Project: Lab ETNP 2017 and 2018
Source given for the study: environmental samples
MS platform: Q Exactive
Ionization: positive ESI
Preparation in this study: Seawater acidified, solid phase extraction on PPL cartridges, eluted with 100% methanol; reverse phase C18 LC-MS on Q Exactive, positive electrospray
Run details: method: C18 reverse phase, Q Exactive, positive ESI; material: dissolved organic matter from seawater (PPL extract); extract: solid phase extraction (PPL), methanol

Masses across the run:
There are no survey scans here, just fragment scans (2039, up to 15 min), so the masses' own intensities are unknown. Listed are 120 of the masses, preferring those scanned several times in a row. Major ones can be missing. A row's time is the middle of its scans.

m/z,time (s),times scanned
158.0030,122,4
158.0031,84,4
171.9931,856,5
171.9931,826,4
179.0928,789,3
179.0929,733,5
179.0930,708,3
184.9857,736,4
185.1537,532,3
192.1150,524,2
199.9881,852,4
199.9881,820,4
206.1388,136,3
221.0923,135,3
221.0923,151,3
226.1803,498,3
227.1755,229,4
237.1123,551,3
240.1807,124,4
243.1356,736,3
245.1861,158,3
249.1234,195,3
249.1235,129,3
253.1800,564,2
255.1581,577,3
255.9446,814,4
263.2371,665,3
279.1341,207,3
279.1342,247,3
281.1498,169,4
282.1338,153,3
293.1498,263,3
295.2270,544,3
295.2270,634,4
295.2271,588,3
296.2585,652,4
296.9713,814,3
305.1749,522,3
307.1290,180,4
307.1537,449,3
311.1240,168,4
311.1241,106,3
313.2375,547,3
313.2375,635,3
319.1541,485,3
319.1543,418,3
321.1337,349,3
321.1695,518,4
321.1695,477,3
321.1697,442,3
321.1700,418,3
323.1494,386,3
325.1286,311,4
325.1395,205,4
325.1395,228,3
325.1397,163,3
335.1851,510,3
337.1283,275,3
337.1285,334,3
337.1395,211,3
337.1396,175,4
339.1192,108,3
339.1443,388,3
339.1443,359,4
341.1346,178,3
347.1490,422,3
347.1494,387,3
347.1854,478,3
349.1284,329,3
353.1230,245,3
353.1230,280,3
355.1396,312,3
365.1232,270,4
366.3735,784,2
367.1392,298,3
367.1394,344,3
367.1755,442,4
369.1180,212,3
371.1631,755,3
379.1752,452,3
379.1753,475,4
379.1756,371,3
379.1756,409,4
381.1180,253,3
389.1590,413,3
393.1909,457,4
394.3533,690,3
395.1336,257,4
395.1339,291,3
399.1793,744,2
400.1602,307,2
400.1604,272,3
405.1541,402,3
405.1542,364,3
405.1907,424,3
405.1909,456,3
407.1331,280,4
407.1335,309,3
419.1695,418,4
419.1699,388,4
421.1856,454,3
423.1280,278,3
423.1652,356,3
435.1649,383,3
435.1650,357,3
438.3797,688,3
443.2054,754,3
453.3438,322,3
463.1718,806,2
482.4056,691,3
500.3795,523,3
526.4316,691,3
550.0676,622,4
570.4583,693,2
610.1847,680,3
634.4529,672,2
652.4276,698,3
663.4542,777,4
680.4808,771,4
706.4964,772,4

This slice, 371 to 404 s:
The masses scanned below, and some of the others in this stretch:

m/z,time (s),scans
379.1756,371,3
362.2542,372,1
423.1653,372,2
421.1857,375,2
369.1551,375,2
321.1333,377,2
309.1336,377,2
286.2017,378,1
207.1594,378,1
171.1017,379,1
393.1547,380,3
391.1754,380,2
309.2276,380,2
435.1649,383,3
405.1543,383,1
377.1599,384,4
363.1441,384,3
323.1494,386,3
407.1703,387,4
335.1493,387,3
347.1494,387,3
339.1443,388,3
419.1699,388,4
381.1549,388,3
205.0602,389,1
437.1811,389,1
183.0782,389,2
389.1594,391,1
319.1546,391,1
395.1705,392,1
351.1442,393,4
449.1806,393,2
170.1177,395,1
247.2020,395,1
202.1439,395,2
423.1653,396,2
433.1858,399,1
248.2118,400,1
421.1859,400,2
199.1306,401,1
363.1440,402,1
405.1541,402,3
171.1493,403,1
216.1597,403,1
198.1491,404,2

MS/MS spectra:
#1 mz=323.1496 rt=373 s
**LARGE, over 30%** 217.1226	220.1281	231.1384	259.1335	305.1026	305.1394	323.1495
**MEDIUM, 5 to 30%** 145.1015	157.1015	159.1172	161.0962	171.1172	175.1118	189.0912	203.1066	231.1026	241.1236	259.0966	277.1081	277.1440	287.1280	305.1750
Likely formula C17H22O6 ([M+H]+, ion C17H23O6+).
Peak assignments:
- 323.1495 = C17H23O6+ precursor
- 305.1394 = C17H21O5+ (H2O lost)
- 287.1280 = C17H19O4+ (2 H2O lost)
- 277.1440 = C16H21O4+ (CH2O2 lost)
- 277.1081 = C15H17O5+ (C2H6O lost)
- 259.1335 = C16H19O3+ (CH2O2 + H2O lost)
- 259.0966 = C15H15O4+
- 241.1236 = C16H17O2+
- 231.1384 = C15H19O2+ (C2H4O4 lost)
- 231.1026 = C14H15O3+ (C3H8O3 lost)
- 217.1226 = C14H17O2+
- 203.1066 = C13H15O2+
- 189.0912 = C12H13O2+
- 175.1118 = C12H15O+
- 171.1172 = C13H15+
- 161.0962 = C11H13O+
- 159.1172 = C12H15+
- 157.1015 = C12H13+
- 145.1015 = C11H13+

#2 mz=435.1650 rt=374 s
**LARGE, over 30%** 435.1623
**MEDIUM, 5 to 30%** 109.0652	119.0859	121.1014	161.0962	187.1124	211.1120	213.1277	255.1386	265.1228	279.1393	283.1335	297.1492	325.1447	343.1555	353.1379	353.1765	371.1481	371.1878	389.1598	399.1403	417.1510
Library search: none. No confident formula. Precursor loses CH2O2 to 389.1598, CH2O2 + H2O to 371.1481. Low-mass fragments fit 121.1014 C9H13+, 119.0859 C9H11+, 109.0652 C7H9O+.

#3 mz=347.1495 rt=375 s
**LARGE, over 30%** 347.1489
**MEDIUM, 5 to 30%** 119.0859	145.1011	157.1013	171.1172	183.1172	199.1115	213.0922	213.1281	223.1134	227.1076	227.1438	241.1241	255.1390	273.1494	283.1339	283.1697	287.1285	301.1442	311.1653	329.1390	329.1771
Likely formula C19H22O6 ([M+H]+, ion C19H23O6+).
Ranked candidates for C19H22O6 [M+H]+:
- Gibberellic acid, C=C1CC23CC1(O)CCC2C12C=CC(O)C(C)(C(=O)O1)C2C3C(=O)O 0.17
- Ponalactone A, CC(C)C1OC(=O)C=C2C1=CC1OC(=O)C3(C)C(O)C4OC4C2(C)C13 0.06
- none of these 0.77
Peak assignments:
- 347.1489 = C19H23O6+ precursor
- 329.1390 = C19H21O5+ (H2O lost)
- 301.1442 = C18H21O4+ (CH2O2 lost)
- 287.1285 = C17H19O4+ (C2H4O2 lost)
- 283.1339 = C18H19O3+ (CH2O2 + H2O lost)
- 273.1494 = C17H21O3+ (C2H2O3 lost)
- 255.1390 = C17H19O2+ (C2H4O4 lost)
- 227.1438 = C16H19O+
- 227.1076 = C15H15O2+
- 213.1281 = C15H17O+
- 213.0922 = C14H13O2+
- 199.1115 = C14H15O+
- 183.1172 = C14H15+
- 171.1172 = C13H15+
- 157.1013 = C12H13+
- 145.1011 = C11H13+
- 119.0859 = C9H11+

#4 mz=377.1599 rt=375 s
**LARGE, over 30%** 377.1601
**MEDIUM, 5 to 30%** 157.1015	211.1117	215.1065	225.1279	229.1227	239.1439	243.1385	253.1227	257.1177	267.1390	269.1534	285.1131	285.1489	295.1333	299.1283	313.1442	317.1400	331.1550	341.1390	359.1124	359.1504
Composition C20H25O7+; not identified further.
Peak assignments:
- 377.1601 = C20H25O7+ precursor
- 359.1504 = C20H23O6+ (H2O lost)
- 341.1390 = C20H21O5+ (2 H2O lost)
- 331.1550 = C19H23O5+ (CH2O2 lost)
- 317.1400 = C18H21O5+ (C2H4O2 lost)
- 313.1442 = C19H21O4+ (CH2O2 + H2O lost)
- 299.1283 = C18H19O4+ (C2H6O3 lost)
- 295.1333 = C19H19O3+
- 285.1489 = C18H21O3+ (C2H4O4 lost)
- 285.1131 = C17H17O4+ (C3H8O3 lost)
- 269.1534 = C18H21O2+
- 267.1390 = C18H19O2+
- 257.1177 = C16H17O3+
- 253.1227 = C17H17O2+
- 243.1385 = C16H19O2+
- 239.1439 = C17H19O+
- 229.1227 = C15H17O2+
- 225.1279 = C16H17O+
- 215.1065 = C14H15O2+
- 211.1117 = C15H15O+
- 157.1015 = C12H13+

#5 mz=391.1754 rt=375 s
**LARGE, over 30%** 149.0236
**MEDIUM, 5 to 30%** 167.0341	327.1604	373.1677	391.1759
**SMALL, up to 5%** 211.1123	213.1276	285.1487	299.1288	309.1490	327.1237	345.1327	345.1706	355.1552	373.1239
Composition C21H27O7+; not identified further.
Peak assignments:
- 391.1759 = C21H27O7+ precursor
- 327.1604 = C20H23O4+ (CH2O2 + H2O lost)
- 327.1237 = C19H19O5+
- 167.0341 = C8H7O4+
- 149.0236 = C8H5O3+

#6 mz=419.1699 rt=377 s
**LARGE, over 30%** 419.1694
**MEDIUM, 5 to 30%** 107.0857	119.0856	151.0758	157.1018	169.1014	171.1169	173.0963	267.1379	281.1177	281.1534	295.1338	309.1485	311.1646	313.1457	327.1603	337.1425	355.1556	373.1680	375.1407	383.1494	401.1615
Composition C22H27O8+; not identified further.
Peak assignments:
- 419.1694 = C22H27O8+ precursor
- 401.1615 = C22H25O7+ (H2O lost)
- 383.1494 = C22H23O6+ (2 H2O lost)
- 355.1556 = C21H23O5+ (CH2O2 + H2O lost)
- 337.1425 = C21H21O4+
- 327.1603 = C20H23O4+ (C2H4O4 lost)
- 311.1646 = C20H23O3+
- 309.1485 = C20H21O3+
- 295.1338 = C19H19O3+
- 281.1534 = C19H21O2+
- 281.1177 = C18H17O3+
- 267.1379 = C18H19O2+
- 173.0963 = C12H13O+
- 171.1169 = C13H15+
- 169.1014 = C13H13+
- 157.1018 = C12H13+
- 151.0758 = C9H11O2+
- 119.0856 = C9H11+
- 107.0857 = C8H11+

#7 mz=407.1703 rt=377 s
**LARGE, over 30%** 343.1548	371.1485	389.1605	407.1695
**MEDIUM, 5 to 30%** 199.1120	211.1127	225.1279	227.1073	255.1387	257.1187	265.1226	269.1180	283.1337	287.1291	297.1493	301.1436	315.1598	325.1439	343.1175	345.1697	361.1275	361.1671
Likely formula C21H26O8 ([M+H]+, ion C21H27O8+).
Peak assignments:
- 407.1695 = C21H27O8+ precursor
- 389.1605 = C21H25O7+ (H2O lost)
- 371.1485 = C21H23O6+ (2 H2O lost)
- 361.1275 = C19H21O7+ (C2H6O lost)
- 345.1697 = C20H25O5+ (CH2O3 lost)
- 343.1548 = C20H23O5+ (CH2O2 + H2O lost)
- 343.1175 = C19H19O6+
- 325.1439 = C20H21O4+
- 315.1598 = C19H23O4+ (C2H4O4 lost)
- 301.1436 = C18H21O4+
- 297.1493 = C19H21O3+
- 287.1291 = C17H19O4+
- 283.1337 = C18H19O3+
- 269.1180 = C17H17O3+
- 265.1226 = C18H17O2+
- 255.1387 = C17H19O2+
- 227.1073 = C15H15O2+
- 225.1279 = C16H17O+
- 211.1127 = C15H15O+
- 199.1120 = C14H15O+

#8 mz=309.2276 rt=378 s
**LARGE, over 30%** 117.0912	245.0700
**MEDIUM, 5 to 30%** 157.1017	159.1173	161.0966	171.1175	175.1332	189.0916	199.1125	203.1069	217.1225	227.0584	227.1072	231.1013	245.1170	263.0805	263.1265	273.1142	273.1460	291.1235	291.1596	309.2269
Likely formula C15H32O6 ([M+H]+, ion C15H33O6+).

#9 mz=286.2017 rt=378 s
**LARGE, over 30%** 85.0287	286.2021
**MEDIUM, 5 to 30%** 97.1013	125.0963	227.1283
Composition C15H28NO4+; not identified further. Class: Fatty Acyls.
Peak assignments:
- 286.2021 = C15H28NO4+ precursor
- 227.1283 = C12H19O4+ (C3H9N lost)
- 125.0963 = C8H13O+
- 97.1013 = C7H13+
- 85.0287 = C4H5O2+

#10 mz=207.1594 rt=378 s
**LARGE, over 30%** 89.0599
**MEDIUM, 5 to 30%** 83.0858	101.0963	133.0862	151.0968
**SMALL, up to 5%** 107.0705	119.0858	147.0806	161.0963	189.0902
Triethylene glycol monobutyl ether, CCCCOCCOCCOCCO; C10H22O4, [M+H]+. No standard was run. Class: Organooxygen compounds.
Ranked candidates for C10H22O4 [M+H]+:
- Triethylene glycol monobutyl ether, CCCCOCCOCCOCCO 0.96
- none of these 0.04
Peak assignments:
- 151.0968 = C6H15O4+ from *OCCOCCOCCO
- 133.0862 = C6H13O3+ from *CCOCCOCCO
- 107.0705 = C4H11O3+ from *OCCOCCO
- 101.0963 = C6H13O+ from *CCOCCCC
- 89.0599 = C4H9O2+ from *CCOCCO
- 83.0858 = C6H11+

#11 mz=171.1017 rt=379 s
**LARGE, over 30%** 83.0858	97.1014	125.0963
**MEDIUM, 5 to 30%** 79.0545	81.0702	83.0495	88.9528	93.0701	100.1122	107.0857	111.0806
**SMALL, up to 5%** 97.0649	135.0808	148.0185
Composition C9H15O3+; not identified further.
Peak assignments:
- 125.0963 = C8H13O+ (CH2O2 lost)
- 111.0806 = C7H11O+ (C2H4O2 lost)
- 107.0857 = C8H11+ (CH2O2 + H2O lost)
- 97.1014 = C7H13+ (C2H2O3 lost)
- 93.0701 = C7H9+ (C2H6O3 lost)
- 83.0858 = C6H11+ (C3H4O3 lost)
- 83.0495 = C5H7O+ (C4H8O2 lost)
- 81.0702 = C6H9+ (C3H6O3 lost)
- 79.0545 = C6H7+ (C3H8O3 lost)

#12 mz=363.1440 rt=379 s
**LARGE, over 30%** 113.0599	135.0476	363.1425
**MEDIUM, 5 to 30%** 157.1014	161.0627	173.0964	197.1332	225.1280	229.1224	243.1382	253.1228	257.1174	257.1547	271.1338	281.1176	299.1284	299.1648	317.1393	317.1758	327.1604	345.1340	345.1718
Composition C19H23O7+; not identified further.
Peak assignments:
- 363.1425 = C19H23O7+ precursor
- 345.1340 = C19H21O6+ (H2O lost)
- 317.1393 = C18H21O5+ (CH2O2 lost)
- 299.1284 = C18H19O4+ (CH2O2 + H2O lost)
- 281.1176 = C18H17O3+
- 271.1338 = C17H19O3+ (C2H4O4 lost)
- 257.1547 = C17H21O2+
- 257.1174 = C16H17O3+
- 253.1228 = C17H17O2+
- 243.1382 = C16H19O2+
- 229.1224 = C15H17O2+
- 225.1280 = C16H17O+
- 197.1332 = C15H17+
- 173.0964 = C12H13O+
- 157.1014 = C12H13+
- 113.0599 = C6H9O2+

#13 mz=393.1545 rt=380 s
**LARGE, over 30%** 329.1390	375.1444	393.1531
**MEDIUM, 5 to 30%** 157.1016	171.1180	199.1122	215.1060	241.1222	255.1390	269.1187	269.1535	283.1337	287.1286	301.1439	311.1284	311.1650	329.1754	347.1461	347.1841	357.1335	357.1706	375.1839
Likely formula C20H24O8 ([M+H]+, ion C20H25O8+).
Peak assignments:
- 393.1531 = C20H25O8+ precursor
- 375.1444 = C20H23O7+ (H2O lost)
- 357.1335 = C20H21O6+ (2 H2O lost)
- 329.1390 = C19H21O5+ (CH2O2 + H2O lost)
- 311.1284 = C19H19O4+
- 301.1439 = C18H21O4+ (C2H4O4 lost)
- 287.1286 = C17H19O4+
- 283.1337 = C18H19O3+
- 269.1535 = C18H21O2+
- 255.1390 = C17H19O2+
- 241.1222 = C16H17O2+
- 215.1060 = C14H15O2+
- 199.1122 = C14H15O+
- 171.1180 = C13H15+
- 157.1016 = C12H13+

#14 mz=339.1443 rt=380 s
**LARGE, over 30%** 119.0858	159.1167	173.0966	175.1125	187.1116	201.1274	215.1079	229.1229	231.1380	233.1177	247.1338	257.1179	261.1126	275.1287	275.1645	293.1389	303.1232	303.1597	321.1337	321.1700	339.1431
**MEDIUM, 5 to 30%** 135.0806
Likely formula C17H22O7 ([M+H]+, ion C17H23O7+).
Peak assignments:
- 339.1431 = C17H23O7+ precursor
- 321.1337 = C17H21O6+ (H2O lost)
- 303.1232 = C17H19O5+ (2 H2O lost)
- 293.1389 = C16H21O5+ (CH2O2 lost)
- 275.1287 = C16H19O4+ (CH2O2 + H2O lost)
- 261.1126 = C15H17O4+ (C2H6O3 lost)
- 257.1179 = C16H17O3+
- 247.1338 = C15H19O3+ (C2H4O4 lost)
- 233.1177 = C14H17O3+
- 231.1380 = C15H19O2+
- 229.1229 = C15H17O2+
- 215.1079 = C14H15O2+
- 201.1274 = C14H17O+
- 187.1116 = C13H15O+
- 175.1125 = C12H15O+
- 173.0966 = C12H13O+
- 159.1167 = C12H15+
- 135.0806 = C9H11O+
- 119.0858 = C9H11+

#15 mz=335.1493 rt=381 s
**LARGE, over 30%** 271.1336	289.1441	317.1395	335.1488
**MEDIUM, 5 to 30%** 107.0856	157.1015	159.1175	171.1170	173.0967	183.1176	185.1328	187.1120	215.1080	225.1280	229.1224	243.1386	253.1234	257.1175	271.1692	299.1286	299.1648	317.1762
Composition C18H23O6+; not identified further.
Peak assignments:
- 335.1488 = C18H23O6+ precursor
- 317.1395 = C18H21O5+ (H2O lost)
- 299.1286 = C18H19O4+ (2 H2O lost)
- 289.1441 = C17H21O4+ (CH2O2 lost)
- 271.1336 = C17H19O3+ (CH2O2 + H2O lost)
- 257.1175 = C16H17O3+ (C2H6O3 lost)
- 253.1234 = C17H17O2+
- 243.1386 = C16H19O2+ (C2H4O4 lost)
- 229.1224 = C15H17O2+
- 225.1280 = C16H17O+
- 187.1120 = C13H15O+
- 185.1328 = C14H17+
- 183.1176 = C14H15+
- 173.0967 = C12H13O+
- 171.1170 = C13H15+
- 159.1175 = C12H15+
- 157.1015 = C12H13+
- 107.0856 = C8H11+

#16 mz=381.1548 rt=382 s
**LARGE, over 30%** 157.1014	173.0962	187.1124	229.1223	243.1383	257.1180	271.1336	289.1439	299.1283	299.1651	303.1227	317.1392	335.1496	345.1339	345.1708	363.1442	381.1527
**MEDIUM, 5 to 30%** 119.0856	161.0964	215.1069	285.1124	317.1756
Likely formula C19H24O8 ([M+H]+, ion C19H25O8+).
Peak assignments:
- 381.1527 = C19H25O8+ precursor
- 363.1442 = C19H23O7+ (H2O lost)
- 345.1339 = C19H21O6+ (2 H2O lost)
- 335.1496 = C18H23O6+ (CH2O2 lost)
- 317.1392 = C18H21O5+ (CH2O2 + H2O lost)
- 303.1227 = C17H19O5+ (C2H6O3 lost)
- 299.1283 = C18H19O4+
- 289.1439 = C17H21O4+ (C2H4O4 lost)
- 285.1124 = C17H17O4+
- 271.1336 = C17H19O3+
- 257.1180 = C16H17O3+
- 243.1383 = C16H19O2+
- 229.1223 = C15H17O2+
- 215.1069 = C14H15O2+
- 187.1124 = C13H15O+
- 173.0962 = C12H13O+
- 161.0964 = C11H13O+
- 157.1014 = C12H13+
- 119.0856 = C9H11+

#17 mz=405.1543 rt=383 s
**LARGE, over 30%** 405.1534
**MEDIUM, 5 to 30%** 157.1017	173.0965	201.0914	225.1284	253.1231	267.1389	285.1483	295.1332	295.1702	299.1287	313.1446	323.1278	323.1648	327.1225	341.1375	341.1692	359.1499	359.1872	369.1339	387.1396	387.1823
Tentative composition C21H25O8+.
Peak assignments:
- 405.1534 = C21H25O8+ precursor
- 369.1339 = C21H21O6+ (2 H2O lost)
- 359.1499 = C20H23O6+ (CH2O2 lost)
- 341.1375 = C20H21O5+ (CH2O2 + H2O lost)
- 327.1225 = C19H19O5+ (C2H6O3 lost)
- 323.1278 = C20H19O4+
- 313.1446 = C19H21O4+ (C2H4O4 lost)
- 299.1287 = C18H19O4+
- 295.1332 = C19H19O3+
- 285.1483 = C18H21O3+
- 267.1389 = C18H19O2+
- 253.1231 = C17H17O2+
- 225.1284 = C16H17O+
- 201.0914 = C13H13O2+
- 173.0965 = C12H13O+
- 157.1017 = C12H13+

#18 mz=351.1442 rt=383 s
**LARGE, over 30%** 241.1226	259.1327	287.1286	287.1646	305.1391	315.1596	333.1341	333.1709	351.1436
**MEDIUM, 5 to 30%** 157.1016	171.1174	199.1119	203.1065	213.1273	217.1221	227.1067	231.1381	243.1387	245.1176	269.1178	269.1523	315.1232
Composition C18H23O7+; not identified further.
Peak assignments:
- 351.1436 = C18H23O7+ precursor
- 333.1341 = C18H21O6+ (H2O lost)
- 315.1232 = C18H19O5+ (2 H2O lost)
- 305.1391 = C17H21O5+ (CH2O2 lost)
- 287.1286 = C17H19O4+ (CH2O2 + H2O lost)
- 269.1178 = C17H17O3+
- 259.1327 = C16H19O3+ (C2H4O4 lost)
- 245.1176 = C15H17O3+
- 243.1387 = C16H19O2+
- 241.1226 = C16H17O2+
- 231.1381 = C15H19O2+
- 227.1067 = C15H15O2+
- 217.1221 = C14H17O2+
- 213.1273 = C15H17O+
- 203.1065 = C13H15O2+
- 199.1119 = C14H15O+
- 171.1174 = C13H15+
- 157.1016 = C12H13+

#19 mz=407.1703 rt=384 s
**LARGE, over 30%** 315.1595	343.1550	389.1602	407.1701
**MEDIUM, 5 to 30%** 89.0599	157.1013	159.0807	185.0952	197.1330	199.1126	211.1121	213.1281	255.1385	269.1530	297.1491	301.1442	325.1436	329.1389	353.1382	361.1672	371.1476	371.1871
Likely formula C21H26O8 ([M+H]+, ion C21H27O8+).
Peak assignments:
- 407.1701 = C21H27O8+ precursor
- 389.1602 = C21H25O7+ (H2O lost)
- 353.1382 = C21H21O5+ (3 H2O lost)
- 343.1550 = C20H23O5+ (CH2O2 + H2O lost)
- 329.1389 = C19H21O5+ (C2H6O3 lost)
- 325.1436 = C20H21O4+
- 315.1595 = C19H23O4+ (C2H4O4 lost)
- 301.1442 = C18H21O4+
- 297.1491 = C19H21O3+
- 269.1530 = C18H21O2+
- 255.1385 = C17H19O2+
- 213.1281 = C15H17O+
- 211.1121 = C15H15O+
- 199.1126 = C14H15O+
- 197.1330 = C15H17+
- 159.0807 = C11H11O+
- 157.1013 = C12H13+
- 89.0599 = C4H9O2+

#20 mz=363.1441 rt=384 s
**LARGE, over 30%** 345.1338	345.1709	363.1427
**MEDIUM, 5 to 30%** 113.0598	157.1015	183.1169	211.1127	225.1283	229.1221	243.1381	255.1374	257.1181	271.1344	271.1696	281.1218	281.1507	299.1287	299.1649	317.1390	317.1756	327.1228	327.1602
Likely formula C19H22O7 ([M+H]+, ion C19H23O7+).
Ranked candidates for C19H22O7 [M+H]+:
- Nagilactone C, CC(C)c1oc(=O)cc2c1C(O)C1OC(=O)C3(C)C(O)C4OC4C2(C)C13 0.18
- CC1C(=O)OC2CC34C5OC(=O)C3(OC3OC(=O)C(C)C34C(C)C5C)C21 0.06
- none of these 0.76
Peak assignments:
- 363.1427 = C19H23O7+ precursor
- 345.1338 = C19H21O6+ (H2O lost)
- 327.1228 = C19H19O5+ (2 H2O lost)
- 317.1390 = C18H21O5+ (CH2O2 lost)
- 299.1287 = C18H19O4+ (CH2O2 + H2O lost)
- 257.1181 = C16H17O3+
- 255.1374 = C17H19O2+
- 243.1381 = C16H19O2+
- 229.1221 = C15H17O2+
- 225.1283 = C16H17O+
- 211.1127 = C15H15O+
- 183.1169 = C14H15+
- 157.1015 = C12H13+
- 113.0598 = C6H9O2+

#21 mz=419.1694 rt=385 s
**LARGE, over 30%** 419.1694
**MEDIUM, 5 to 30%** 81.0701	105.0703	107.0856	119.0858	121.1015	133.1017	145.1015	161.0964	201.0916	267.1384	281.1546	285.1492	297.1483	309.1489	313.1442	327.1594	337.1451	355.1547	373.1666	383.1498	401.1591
Tentative composition C22H27O8+.
Peak assignments:
- 419.1694 = C22H27O8+ precursor
- 401.1591 = C22H25O7+ (H2O lost)
- 383.1498 = C22H23O6+ (2 H2O lost)
- 355.1547 = C21H23O5+ (CH2O2 + H2O lost)
- 337.1451 = C21H21O4+
- 327.1594 = C20H23O4+ (C2H4O4 lost)
- 313.1442 = C19H21O4+
- 309.1489 = C20H21O3+
- 297.1483 = C19H21O3+
- 285.1492 = C18H21O3+
- 281.1546 = C19H21O2+
- 267.1384 = C18H19O2+
- 201.0916 = C13H13O2+
- 161.0964 = C11H13O+
- 145.1015 = C11H13+
- 133.1017 = C10H13+
- 121.1015 = C9H13+
- 119.0858 = C9H11+
- 107.0856 = C8H11+
- 105.0703 = C8H9+
- 81.0701 = C6H9+

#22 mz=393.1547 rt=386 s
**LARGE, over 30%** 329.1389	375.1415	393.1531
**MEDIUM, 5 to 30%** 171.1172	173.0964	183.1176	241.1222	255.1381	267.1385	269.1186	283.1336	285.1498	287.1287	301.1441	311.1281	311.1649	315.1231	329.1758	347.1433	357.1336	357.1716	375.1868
Composition C20H25O8+; not identified further.
Peak assignments:
- 393.1531 = C20H25O8+ precursor
- 357.1336 = C20H21O6+ (2 H2O lost)
- 329.1389 = C19H21O5+ (CH2O2 + H2O lost)
- 315.1231 = C18H19O5+ (C2H6O3 lost)
- 311.1281 = C19H19O4+
- 301.1441 = C18H21O4+ (C2H4O4 lost)
- 287.1287 = C17H19O4+
- 285.1498 = C18H21O3+
- 283.1336 = C18H19O3+
- 269.1186 = C17H17O3+
- 267.1385 = C18H19O2+
- 255.1381 = C17H19O2+
- 241.1222 = C16H17O2+
- 183.1176 = C14H15+
- 173.0964 = C12H13O+
- 171.1172 = C13H15+

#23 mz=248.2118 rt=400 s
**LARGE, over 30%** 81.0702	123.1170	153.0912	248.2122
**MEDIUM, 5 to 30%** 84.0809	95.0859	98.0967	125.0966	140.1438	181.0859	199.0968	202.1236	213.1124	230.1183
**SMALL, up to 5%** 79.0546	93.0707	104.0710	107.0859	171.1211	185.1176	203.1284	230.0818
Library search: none. No confident formula. Low-mass fragments fit 140.1438 C9H18N+, 123.1170 C9H15+, 107.0859 C8H11+, 98.0967 C6H12N+, 95.0859 C7H11+, 84.0809 C5H10N+, 81.0702 C6H9+, 79.0546 C6H7+.

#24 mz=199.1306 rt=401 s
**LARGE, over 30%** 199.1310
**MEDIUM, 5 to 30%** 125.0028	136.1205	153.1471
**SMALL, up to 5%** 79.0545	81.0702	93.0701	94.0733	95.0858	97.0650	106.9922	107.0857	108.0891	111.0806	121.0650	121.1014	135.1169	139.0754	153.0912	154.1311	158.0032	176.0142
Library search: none. No confident formula.

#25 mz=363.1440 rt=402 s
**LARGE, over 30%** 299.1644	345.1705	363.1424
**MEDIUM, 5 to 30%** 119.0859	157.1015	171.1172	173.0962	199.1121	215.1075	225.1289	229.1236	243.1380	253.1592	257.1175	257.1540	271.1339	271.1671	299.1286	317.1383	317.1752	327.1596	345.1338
Likely formula C19H22O7 ([M+H]+, ion C19H23O7+).
Peak assignments:
- 363.1424 = C19H23O7+ precursor
- 345.1338 = C19H21O6+ (H2O lost)
- 317.1383 = C18H21O5+ (CH2O2 lost)
- 299.1286 = C18H19O4+ (CH2O2 + H2O lost)
- 271.1339 = C17H19O3+ (C2H4O4 lost)
- 257.1540 = C17H21O2+
- 257.1175 = C16H17O3+
- 243.1380 = C16H19O2+
- 229.1236 = C15H17O2+
- 215.1075 = C14H15O2+
- 199.1121 = C14H15O+
- 173.0962 = C12H13O+
- 171.1172 = C13H15+
- 157.1015 = C12H13+
- 119.0859 = C9H11+

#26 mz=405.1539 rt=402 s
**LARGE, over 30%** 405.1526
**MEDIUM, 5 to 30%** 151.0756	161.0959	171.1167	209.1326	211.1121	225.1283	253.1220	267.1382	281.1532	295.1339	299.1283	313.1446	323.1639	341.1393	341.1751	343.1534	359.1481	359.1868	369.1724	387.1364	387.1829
Reads as metal adduct ion.

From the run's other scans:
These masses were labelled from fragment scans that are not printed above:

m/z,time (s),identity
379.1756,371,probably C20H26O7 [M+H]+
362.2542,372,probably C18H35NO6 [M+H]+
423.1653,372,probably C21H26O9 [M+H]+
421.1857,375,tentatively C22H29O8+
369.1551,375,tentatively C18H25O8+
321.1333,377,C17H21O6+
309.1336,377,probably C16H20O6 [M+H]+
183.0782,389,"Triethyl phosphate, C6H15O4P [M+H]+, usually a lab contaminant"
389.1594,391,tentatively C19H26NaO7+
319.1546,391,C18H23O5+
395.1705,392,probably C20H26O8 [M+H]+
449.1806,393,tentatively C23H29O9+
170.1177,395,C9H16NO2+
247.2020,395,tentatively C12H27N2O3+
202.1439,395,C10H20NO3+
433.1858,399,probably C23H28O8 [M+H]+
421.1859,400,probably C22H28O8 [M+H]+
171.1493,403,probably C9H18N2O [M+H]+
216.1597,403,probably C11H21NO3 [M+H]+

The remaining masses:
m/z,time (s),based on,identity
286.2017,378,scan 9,C15H28NO4+
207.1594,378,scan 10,"Triethylene glycol monobutyl ether, C10H22O4 [M+H]+, usually a lab contaminant"
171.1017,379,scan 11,C9H15O3+
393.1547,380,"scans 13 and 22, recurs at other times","probably C20H24O8 [M+H]+ (perhaps background, or a peak's tail)"
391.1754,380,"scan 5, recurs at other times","C21H27O7+ (perhaps background, or a peak's tail)"
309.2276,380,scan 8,probably C15H32O6 [M+H]+
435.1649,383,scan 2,unlabelled
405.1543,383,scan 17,tentatively C21H25O8+
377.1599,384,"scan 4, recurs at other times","C20H25O7+ (perhaps background, or a peak's tail)"
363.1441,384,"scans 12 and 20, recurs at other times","probably C19H22O7 [M+H]+ (perhaps background, or a peak's tail)"
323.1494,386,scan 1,probably C17H22O6 [M+H]+
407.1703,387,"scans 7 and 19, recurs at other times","probably C21H26O8 [M+H]+ (perhaps background, or a peak's tail)"
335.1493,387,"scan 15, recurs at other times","C18H23O6+ (perhaps background, or a peak's tail)"
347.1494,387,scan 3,probably C19H22O6 [M+H]+
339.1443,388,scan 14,probably C17H22O7 [M+H]+
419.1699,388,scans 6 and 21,C22H27O8+
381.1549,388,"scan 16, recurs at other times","probably C19H24O8 [M+H]+ (perhaps background, or a peak's tail)"
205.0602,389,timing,"probably [M+Na]+ of the molecule that gives 183.0782 (Triethyl phosphate), usually a lab contaminant"
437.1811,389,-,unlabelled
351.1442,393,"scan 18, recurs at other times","C18H23O7+ (perhaps background, or a peak's tail)"
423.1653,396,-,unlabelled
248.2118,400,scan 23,unlabelled
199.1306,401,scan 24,unlabelled
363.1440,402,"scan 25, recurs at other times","probably C19H22O7 [M+H]+ (perhaps background, or a peak's tail)"
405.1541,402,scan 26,probably a metal adduct ion
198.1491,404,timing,probably [M+H-H2O]+ of the molecule that gives 216.1597 (C11H21NO3)

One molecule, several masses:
- At 389 s, 2 masses probably come from one molecule, Triethyl phosphate (C6H15O4P), usually a lab contaminant: 183.0782 [M+H]+ and 205.0602 [M+Na]+.
- At 403 s, 2 masses probably come from one molecule, C11H21NO3: 216.1597 [M+H]+ and 198.1491 [M+H-H2O]+.